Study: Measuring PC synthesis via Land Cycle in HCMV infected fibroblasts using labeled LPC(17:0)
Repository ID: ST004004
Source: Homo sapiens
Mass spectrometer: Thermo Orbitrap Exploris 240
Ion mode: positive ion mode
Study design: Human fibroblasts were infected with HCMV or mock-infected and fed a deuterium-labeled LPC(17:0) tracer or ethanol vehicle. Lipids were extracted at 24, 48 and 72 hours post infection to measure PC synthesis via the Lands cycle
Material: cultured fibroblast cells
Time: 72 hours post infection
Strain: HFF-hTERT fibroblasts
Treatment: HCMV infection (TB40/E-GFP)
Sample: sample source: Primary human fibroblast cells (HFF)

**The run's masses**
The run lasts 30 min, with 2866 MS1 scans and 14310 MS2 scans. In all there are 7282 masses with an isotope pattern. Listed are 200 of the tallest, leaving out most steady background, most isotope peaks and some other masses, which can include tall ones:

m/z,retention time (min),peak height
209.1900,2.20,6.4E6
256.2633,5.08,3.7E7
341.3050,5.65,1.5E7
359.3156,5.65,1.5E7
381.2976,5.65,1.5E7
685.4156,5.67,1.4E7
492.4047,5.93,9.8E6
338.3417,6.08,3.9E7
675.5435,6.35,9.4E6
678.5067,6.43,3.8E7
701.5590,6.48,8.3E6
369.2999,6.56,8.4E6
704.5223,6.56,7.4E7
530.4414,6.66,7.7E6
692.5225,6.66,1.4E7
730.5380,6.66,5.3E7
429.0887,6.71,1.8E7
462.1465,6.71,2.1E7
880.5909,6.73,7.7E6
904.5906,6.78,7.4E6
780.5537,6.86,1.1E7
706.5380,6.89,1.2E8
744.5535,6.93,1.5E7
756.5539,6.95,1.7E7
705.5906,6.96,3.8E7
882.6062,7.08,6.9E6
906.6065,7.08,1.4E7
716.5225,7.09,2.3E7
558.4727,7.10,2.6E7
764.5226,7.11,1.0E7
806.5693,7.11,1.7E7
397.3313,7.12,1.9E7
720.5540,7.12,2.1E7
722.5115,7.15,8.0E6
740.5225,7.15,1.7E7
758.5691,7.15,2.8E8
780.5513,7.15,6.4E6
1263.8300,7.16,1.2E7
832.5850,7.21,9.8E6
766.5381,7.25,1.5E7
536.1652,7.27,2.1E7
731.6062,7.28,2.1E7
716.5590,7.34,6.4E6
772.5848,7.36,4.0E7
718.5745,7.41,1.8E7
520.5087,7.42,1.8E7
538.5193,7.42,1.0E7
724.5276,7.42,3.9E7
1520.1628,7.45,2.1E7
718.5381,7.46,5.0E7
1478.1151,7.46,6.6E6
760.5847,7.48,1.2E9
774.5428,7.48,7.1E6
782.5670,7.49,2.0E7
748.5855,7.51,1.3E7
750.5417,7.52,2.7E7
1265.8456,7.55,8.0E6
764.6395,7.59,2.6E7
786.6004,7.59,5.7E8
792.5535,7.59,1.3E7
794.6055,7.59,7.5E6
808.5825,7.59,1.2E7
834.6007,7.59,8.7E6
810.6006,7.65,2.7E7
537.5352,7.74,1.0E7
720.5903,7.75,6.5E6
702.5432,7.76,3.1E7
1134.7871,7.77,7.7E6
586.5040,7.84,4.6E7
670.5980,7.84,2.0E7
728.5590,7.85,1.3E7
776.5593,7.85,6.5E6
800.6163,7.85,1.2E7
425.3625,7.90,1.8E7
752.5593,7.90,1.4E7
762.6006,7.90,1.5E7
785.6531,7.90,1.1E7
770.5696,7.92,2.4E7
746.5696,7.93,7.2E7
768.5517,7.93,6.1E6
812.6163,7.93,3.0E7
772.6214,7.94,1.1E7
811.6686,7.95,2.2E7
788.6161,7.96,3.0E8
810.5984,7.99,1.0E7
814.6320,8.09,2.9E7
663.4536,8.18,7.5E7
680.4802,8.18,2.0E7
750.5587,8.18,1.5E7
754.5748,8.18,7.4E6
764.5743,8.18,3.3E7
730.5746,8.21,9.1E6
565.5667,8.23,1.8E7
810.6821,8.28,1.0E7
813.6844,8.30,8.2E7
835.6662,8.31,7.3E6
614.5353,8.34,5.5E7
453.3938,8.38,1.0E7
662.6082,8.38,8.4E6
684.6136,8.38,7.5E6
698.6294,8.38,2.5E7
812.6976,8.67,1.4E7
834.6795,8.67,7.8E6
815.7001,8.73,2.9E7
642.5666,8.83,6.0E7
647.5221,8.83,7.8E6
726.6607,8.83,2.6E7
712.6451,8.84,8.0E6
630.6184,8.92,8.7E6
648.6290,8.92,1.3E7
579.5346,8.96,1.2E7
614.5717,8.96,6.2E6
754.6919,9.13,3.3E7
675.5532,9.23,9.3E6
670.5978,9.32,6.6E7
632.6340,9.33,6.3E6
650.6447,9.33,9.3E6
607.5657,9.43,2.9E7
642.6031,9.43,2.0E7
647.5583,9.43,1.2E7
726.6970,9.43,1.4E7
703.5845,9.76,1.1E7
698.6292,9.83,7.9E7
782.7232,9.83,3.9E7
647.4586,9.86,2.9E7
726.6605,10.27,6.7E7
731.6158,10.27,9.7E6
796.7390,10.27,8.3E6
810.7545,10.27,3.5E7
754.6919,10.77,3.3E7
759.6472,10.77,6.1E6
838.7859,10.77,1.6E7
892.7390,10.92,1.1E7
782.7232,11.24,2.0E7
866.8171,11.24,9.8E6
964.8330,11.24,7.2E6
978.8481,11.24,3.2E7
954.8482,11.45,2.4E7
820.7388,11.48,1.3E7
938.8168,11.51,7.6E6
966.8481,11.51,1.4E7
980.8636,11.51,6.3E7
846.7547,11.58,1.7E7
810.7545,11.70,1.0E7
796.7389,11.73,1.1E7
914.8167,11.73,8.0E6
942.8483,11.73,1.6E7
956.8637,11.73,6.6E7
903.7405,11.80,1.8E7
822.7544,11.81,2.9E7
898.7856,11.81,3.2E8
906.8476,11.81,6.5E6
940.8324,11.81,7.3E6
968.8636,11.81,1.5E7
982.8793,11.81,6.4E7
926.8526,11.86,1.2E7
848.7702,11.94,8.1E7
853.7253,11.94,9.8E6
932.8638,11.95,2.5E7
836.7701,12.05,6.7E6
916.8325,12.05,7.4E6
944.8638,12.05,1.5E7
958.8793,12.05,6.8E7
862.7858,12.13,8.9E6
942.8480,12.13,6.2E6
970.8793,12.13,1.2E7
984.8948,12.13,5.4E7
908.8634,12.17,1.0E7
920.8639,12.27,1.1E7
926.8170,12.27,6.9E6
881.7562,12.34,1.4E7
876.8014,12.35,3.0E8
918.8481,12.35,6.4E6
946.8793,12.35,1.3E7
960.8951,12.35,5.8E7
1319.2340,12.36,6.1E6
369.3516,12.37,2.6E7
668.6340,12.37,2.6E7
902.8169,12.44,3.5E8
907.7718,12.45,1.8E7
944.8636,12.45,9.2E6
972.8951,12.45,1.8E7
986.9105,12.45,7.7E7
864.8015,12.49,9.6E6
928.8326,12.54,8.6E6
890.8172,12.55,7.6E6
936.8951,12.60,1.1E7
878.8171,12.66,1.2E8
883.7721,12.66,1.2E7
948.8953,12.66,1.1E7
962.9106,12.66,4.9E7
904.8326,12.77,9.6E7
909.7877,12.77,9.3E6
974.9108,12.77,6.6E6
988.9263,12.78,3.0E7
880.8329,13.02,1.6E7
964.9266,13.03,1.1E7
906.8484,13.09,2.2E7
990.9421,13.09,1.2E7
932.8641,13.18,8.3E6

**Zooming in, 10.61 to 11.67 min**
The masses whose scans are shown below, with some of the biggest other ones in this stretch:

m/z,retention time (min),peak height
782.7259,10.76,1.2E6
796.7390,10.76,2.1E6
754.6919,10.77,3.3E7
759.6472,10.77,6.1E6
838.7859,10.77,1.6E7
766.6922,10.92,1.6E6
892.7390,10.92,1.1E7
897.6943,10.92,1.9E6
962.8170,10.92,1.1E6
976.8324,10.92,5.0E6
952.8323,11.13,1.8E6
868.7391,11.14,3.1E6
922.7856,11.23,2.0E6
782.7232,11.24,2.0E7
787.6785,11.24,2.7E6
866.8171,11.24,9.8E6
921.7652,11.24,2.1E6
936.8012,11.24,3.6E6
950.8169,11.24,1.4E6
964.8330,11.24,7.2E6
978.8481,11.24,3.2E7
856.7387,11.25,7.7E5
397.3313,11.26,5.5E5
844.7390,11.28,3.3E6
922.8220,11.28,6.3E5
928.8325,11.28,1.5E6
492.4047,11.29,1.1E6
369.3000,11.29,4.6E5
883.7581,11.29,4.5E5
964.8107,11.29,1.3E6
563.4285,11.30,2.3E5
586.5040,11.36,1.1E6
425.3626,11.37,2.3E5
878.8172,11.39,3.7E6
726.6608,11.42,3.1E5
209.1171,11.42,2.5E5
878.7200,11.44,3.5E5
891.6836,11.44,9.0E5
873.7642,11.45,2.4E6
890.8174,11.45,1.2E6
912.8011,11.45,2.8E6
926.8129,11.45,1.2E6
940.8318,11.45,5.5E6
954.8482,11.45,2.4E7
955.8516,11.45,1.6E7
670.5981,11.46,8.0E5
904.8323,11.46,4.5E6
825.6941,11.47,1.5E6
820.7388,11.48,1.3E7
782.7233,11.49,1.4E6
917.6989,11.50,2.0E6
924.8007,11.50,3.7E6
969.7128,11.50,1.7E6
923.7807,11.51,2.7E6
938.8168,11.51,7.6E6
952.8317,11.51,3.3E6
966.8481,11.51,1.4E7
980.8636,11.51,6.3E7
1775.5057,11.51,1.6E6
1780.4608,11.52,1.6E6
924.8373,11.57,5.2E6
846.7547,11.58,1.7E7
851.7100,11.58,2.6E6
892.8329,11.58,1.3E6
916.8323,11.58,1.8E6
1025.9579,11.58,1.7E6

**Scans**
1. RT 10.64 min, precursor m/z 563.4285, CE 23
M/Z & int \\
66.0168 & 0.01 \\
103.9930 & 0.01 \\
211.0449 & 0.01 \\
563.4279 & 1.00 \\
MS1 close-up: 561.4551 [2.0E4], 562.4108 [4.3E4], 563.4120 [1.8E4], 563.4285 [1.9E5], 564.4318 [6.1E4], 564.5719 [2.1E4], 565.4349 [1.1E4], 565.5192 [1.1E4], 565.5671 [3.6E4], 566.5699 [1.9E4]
Composition C32H60NaO6+; not identified further. This ion alone may not settle the call.

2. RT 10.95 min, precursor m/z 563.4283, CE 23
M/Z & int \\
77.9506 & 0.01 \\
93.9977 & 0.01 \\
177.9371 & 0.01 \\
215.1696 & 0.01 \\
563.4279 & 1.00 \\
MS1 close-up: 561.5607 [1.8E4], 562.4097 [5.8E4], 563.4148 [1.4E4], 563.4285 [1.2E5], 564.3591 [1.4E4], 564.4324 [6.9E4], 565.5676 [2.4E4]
Tentative composition C32H60NaO6+. This scan alone may not settle the call.

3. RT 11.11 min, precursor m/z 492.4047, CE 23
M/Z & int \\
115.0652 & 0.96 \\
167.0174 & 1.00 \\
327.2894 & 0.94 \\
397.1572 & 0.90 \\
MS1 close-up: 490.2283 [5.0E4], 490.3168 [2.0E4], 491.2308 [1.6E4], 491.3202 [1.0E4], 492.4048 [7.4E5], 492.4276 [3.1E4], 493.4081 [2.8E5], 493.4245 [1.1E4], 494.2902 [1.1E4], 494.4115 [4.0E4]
Composition C30H54NO4+; not identified further. This scan alone may not settle the call. Some main peaks are unassigned, so the spectrum may be mixed.

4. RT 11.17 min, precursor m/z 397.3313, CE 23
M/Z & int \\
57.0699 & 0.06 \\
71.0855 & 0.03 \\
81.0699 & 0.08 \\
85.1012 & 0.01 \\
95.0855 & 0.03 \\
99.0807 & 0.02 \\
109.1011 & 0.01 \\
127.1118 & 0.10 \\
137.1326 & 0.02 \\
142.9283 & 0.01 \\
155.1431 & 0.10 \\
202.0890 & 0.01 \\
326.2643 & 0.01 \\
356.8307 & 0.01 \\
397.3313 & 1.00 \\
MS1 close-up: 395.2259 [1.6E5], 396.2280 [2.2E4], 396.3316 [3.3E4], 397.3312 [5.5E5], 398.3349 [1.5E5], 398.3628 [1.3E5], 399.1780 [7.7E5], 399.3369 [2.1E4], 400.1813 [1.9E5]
Composition C24H45O4+; not identified further. Possibly formed in the source.

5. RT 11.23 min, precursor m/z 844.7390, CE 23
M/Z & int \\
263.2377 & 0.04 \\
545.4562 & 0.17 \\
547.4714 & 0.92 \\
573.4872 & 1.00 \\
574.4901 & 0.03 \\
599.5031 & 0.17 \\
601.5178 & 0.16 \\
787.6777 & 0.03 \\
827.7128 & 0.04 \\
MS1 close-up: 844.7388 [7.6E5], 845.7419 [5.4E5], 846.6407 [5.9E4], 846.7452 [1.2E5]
[M+NH4]+ of TG 50:4, C53H94O6 (rule-based lipid annotation).

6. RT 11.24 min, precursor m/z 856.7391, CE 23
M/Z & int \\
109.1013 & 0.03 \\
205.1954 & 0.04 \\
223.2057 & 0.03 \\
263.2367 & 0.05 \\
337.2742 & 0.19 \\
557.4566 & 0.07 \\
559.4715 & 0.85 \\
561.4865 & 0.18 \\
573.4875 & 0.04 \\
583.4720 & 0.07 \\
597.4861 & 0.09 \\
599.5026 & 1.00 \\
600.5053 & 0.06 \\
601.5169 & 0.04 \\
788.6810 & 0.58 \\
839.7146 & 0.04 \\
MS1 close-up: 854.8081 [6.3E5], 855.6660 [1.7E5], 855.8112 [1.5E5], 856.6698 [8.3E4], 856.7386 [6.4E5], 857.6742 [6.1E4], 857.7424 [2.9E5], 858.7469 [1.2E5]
Level 3: TG 51:5 | C54H94O6 | [M+NH4]+.

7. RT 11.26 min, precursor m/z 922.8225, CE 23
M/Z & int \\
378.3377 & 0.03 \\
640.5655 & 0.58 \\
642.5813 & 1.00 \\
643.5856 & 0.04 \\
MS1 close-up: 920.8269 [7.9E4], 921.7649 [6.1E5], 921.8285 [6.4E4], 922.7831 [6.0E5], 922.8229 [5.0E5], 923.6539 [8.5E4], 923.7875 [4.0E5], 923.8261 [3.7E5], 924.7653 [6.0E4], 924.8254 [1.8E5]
Tentative composition C60H108NO5+. The spectrum may be mixed.

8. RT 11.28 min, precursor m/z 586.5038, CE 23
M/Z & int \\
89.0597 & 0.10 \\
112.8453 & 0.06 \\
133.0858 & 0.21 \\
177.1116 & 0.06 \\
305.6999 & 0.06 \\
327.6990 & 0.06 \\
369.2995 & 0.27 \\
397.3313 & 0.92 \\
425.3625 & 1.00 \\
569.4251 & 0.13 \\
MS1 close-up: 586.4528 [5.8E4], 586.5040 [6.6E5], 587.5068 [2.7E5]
Tentative composition C34H68NO6+.

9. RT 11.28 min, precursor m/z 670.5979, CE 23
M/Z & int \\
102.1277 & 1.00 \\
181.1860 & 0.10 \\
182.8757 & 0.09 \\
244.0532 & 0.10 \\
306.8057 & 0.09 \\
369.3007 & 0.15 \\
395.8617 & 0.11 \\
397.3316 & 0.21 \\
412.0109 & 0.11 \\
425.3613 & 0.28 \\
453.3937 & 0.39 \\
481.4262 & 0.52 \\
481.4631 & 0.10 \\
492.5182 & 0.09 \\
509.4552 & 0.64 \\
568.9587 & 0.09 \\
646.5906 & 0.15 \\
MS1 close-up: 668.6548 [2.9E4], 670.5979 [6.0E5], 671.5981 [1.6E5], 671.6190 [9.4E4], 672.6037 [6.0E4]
Composition C40H80NO6+; not identified further.

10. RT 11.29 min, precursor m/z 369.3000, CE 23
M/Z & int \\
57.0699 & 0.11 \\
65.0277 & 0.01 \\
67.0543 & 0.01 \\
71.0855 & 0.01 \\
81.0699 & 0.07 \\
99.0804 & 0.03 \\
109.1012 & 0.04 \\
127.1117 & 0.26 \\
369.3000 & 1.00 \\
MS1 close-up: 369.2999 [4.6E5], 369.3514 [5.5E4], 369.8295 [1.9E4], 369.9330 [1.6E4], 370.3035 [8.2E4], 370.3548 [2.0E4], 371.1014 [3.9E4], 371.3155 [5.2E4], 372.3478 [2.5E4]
Composition C22H41O4+; not identified further. Class: Fatty Acyls. Possibly formed in the source.

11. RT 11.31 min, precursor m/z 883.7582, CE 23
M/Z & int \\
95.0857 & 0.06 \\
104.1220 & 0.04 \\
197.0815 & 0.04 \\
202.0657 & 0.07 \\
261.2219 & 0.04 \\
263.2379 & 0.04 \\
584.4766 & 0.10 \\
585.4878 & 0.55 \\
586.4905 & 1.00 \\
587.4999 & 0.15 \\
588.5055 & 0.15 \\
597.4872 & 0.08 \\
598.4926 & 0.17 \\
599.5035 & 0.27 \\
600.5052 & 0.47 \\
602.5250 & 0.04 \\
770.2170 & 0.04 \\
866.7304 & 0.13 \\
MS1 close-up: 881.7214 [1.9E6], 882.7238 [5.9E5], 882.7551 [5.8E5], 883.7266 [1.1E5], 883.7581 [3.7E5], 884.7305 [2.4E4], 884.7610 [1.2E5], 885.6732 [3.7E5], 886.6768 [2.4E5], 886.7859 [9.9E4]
Mass differences fit NH3 to 866.7304.

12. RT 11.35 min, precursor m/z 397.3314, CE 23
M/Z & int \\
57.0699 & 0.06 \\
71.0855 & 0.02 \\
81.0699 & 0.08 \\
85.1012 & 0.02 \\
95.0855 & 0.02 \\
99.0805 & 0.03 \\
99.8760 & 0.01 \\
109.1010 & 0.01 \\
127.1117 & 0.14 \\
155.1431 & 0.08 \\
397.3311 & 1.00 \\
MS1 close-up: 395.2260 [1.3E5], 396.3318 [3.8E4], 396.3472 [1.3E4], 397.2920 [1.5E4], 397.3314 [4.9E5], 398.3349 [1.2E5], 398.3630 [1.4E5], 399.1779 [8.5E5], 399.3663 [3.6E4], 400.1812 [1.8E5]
Composition C24H45O4+; not identified further. Class: Fatty Acyls. Possibly formed in the source.

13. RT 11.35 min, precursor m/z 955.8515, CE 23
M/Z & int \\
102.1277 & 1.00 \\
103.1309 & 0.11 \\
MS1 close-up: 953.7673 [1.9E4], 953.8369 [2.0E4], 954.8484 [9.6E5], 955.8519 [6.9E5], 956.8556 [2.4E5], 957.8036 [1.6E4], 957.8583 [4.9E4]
Tentative composition C61H112NO6+. What was isolated is the M+1 isotope of that ion.

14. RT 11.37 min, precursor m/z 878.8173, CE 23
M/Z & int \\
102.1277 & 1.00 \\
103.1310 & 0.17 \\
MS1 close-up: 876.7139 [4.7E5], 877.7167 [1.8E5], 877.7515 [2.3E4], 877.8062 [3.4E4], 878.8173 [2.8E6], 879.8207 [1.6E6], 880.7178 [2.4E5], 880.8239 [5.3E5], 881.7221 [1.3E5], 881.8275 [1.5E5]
Composition C55H108NO6+; not identified further.

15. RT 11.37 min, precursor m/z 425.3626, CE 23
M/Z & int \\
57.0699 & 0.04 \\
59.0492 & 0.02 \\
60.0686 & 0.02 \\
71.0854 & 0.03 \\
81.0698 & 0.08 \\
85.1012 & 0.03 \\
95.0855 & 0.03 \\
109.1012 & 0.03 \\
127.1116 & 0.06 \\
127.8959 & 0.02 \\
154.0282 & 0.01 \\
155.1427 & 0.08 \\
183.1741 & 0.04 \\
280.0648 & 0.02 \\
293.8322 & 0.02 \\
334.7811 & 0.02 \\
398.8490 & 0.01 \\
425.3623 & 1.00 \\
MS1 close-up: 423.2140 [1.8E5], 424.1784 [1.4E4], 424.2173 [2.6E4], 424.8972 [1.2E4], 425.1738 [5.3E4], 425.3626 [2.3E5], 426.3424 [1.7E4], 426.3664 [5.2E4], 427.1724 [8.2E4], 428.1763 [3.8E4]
Assigned ions: 155.1427 C10H19O+, 127.1116 C8H15O+, 81.0698 C6H9+. Composition C26H49O4+; not identified further.

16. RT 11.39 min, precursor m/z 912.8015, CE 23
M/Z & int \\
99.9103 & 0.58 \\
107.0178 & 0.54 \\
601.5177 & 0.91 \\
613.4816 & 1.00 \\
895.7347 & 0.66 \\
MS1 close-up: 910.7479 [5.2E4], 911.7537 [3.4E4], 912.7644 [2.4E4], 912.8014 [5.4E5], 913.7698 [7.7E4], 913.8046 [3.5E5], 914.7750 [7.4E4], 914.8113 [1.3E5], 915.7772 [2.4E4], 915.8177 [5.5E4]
C58H106NO6+; most likely C58H102O6 as [M+NH4]+. No structure assigned. Class: Glycerolipids.

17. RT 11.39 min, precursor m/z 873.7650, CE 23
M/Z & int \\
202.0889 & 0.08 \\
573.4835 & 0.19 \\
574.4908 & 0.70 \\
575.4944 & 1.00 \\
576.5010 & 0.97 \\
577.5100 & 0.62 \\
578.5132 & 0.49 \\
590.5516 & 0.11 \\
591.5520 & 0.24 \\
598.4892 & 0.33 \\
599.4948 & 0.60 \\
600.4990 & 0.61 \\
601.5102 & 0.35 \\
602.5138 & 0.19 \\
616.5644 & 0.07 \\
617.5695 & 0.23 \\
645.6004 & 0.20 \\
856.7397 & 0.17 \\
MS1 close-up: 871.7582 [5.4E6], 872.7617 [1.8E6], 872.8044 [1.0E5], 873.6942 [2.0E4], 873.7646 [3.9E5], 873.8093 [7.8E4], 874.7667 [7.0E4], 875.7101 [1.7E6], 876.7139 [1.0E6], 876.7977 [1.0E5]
Mass differences fit NH3 to 856.7397. Tentative composition C54H101N2O6+. This ion alone may not settle the call.

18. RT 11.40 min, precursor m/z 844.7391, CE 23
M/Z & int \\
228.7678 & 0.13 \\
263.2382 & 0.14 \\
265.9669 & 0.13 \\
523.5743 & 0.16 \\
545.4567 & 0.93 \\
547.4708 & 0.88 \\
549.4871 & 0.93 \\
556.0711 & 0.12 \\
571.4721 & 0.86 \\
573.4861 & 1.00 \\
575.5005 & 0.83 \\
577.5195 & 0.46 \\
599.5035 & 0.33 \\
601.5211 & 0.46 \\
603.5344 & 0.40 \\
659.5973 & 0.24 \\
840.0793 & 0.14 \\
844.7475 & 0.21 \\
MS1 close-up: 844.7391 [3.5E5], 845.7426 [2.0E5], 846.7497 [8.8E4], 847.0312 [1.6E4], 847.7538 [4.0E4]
Lipid: TG 50:4 (C53H94O6, [M+NH4]+).

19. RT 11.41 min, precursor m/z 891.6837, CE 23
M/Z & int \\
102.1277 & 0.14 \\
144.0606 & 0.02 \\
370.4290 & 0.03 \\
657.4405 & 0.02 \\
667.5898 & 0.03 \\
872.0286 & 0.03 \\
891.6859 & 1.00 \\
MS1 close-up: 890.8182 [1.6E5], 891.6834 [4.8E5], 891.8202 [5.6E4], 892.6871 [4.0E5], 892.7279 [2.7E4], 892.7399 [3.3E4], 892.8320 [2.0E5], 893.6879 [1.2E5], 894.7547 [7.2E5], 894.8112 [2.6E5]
Tentative composition C55H96KO6+. This ion alone may not settle the call.

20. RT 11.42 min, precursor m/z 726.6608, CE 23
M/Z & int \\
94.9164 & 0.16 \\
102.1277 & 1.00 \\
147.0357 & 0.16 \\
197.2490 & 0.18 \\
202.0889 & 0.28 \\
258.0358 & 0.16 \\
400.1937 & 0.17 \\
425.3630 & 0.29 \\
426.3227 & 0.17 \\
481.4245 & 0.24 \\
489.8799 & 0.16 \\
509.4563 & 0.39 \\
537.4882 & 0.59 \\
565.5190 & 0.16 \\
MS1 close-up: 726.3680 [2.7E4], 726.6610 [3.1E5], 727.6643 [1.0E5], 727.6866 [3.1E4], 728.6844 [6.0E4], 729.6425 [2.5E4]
Fragment formulas: 565.5190 C36H69O4+, 537.4882 C34H65O4+, 509.4563 C32H61O4+, 481.4245 C30H57O4+, 425.3630 C26H49O4+. Composition C44H88NO6+; not identified further. Class: Glycerolipids.

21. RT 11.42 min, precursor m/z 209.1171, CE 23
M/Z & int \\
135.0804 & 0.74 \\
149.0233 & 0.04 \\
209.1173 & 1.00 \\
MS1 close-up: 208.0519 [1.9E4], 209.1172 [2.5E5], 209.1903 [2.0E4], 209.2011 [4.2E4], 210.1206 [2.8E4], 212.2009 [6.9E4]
Composition C12H17O3+; not identified further. Possibly formed in the source.

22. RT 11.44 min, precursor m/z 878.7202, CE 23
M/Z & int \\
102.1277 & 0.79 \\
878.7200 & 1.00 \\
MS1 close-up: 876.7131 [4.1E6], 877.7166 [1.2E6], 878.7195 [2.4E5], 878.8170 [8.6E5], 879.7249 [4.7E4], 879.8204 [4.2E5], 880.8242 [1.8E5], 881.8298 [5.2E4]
Tentative composition C54H97NNaO6+. This ion alone may not settle the call. The spectrum may be mixed.

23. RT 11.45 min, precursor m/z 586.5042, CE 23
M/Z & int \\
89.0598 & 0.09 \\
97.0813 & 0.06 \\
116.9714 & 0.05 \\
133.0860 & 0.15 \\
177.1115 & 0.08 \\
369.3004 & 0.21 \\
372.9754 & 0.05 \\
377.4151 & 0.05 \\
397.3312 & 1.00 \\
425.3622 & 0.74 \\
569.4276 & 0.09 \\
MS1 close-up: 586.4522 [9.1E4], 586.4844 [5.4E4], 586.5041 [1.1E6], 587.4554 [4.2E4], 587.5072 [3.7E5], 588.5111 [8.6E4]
Tentative composition C34H68NO6+.

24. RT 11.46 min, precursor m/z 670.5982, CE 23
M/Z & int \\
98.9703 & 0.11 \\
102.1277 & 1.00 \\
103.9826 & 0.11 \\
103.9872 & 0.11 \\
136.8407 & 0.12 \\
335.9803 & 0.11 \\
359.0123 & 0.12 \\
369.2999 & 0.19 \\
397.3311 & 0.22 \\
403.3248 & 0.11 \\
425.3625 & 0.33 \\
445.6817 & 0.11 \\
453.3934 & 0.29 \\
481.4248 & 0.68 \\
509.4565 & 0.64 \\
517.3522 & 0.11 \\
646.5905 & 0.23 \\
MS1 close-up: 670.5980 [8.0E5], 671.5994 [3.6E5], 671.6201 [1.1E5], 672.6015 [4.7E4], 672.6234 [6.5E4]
Composition C40H80NO6+; not identified further. Class: Glycerolipids.

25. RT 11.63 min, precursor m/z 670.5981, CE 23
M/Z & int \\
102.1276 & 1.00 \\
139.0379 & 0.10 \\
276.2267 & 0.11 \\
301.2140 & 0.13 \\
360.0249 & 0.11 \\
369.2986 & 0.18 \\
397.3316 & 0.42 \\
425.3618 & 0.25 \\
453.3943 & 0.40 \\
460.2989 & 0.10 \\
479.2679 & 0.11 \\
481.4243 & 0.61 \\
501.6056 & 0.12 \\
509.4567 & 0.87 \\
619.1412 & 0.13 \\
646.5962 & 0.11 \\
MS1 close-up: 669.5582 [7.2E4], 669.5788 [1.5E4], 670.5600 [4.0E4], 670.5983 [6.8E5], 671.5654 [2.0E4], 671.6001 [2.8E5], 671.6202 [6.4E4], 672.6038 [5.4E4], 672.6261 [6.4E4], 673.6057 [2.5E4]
Fragments: 509.4567 C32H61O4+, 481.4243 C30H57O4+, 453.3943 C28H53O4+, 425.3618 C26H49O4+, 397.3316 C24H45O4+, 139.0379 C7H7O3+. Composition C40H80NO6+; not identified further. Class: Glycerolipids.

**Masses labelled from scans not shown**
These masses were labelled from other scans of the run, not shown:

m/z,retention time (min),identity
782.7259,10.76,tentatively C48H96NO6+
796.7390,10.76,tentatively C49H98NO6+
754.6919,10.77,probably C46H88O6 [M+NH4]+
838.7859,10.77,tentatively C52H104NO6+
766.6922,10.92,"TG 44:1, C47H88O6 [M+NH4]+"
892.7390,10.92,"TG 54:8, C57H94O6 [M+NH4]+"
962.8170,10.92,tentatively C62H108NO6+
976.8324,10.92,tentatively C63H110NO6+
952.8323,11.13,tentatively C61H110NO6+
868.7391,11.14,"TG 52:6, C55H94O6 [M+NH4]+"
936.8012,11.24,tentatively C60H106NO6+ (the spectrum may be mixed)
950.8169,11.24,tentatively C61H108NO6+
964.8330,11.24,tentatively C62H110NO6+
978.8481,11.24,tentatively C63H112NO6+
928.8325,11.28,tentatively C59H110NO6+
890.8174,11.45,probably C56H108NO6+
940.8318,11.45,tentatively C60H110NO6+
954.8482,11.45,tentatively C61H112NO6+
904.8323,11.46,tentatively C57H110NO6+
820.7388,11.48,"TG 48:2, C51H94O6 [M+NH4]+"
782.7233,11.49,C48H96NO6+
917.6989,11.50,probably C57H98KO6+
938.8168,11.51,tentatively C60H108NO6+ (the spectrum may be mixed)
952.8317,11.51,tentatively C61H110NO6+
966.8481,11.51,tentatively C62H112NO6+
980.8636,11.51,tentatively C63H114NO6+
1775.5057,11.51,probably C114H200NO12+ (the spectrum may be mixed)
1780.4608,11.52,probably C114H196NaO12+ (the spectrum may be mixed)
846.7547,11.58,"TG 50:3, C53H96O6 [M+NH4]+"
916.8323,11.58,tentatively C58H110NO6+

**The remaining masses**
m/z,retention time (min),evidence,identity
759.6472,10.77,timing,probably [M+Na]+ of the molecule that gives 754.6919 (C46H88O6)
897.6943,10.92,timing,probably [M+Na]+ of the molecule that gives 892.7390 (TG 54:8)
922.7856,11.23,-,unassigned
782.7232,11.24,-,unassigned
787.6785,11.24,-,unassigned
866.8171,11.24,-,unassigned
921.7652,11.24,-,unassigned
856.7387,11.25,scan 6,"TG 51:5, C54H94O6 [M+NH4]+"
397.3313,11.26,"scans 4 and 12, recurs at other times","C24H45O4+ (perhaps background, or a peak's tail)"
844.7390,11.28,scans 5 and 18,"TG 50:4, C53H94O6 [M+NH4]+"
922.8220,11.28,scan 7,tentatively C60H108NO5+ (the spectrum may be mixed)
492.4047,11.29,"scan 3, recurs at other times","probably C30H54NO4+ (the spectrum may be mixed) (perhaps background, or a peak's tail)"
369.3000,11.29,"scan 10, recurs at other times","C22H41O4+ (perhaps background, or a peak's tail)"
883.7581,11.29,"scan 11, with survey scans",probably an isotope peak of 882.7551
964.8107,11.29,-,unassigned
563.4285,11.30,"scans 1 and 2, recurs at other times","probably C32H60NaO6+ (perhaps background, or a peak's tail)"
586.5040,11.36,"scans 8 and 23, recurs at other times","tentatively C34H68NO6+ (perhaps background, or a peak's tail)"
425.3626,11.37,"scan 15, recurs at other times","C26H49O4+ (perhaps background, or a peak's tail)"
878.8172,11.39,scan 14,C55H108NO6+
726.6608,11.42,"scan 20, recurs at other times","C44H88NO6+ (perhaps background, or a peak's tail)"
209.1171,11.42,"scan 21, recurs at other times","C12H17O3+ (perhaps background, or a peak's tail)"
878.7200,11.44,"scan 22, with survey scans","probably an isotope peak of 875.7098, and not the ion that its scan alone suggests"
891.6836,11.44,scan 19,tentatively C55H96KO6+
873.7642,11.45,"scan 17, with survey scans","probably an isotope peak of 870.7546, and not the ion that its scan alone suggests"
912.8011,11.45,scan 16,probably C58H102O6 [M+NH4]+
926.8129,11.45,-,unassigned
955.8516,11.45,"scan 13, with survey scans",probably an isotope peak of 954.8482
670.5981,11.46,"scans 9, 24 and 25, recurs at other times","C40H80NO6+ (perhaps background, or a peak's tail)"
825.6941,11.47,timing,probably [M+Na]+ of the molecule that gives 820.7388 (TG 48:2)
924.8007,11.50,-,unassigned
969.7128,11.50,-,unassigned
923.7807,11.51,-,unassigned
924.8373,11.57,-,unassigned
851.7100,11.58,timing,probably [M+Na]+ of the molecule that gives 846.7547 (TG 50:3)
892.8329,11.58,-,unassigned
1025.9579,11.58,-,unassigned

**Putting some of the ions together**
- At 10.77 min, 2 masses probably come from one molecule, C46H88O6: 754.6919 [M+NH4]+ and 759.6472 [M+Na]+.
- At 10.92 min, 2 masses probably come from one molecule, TG 54:8 (C57H94O6): 892.7390 [M+NH4]+ and 897.6943 [M+Na]+.
- At 11.48 min, 2 masses probably come from one molecule, TG 48:2 (C51H94O6): 820.7388 [M+NH4]+ and 825.6941 [M+Na]+.
- At 11.58 min, 2 masses probably come from one molecule, TG 50:3 (C53H96O6): 846.7547 [M+NH4]+ and 851.7100 [M+Na]+.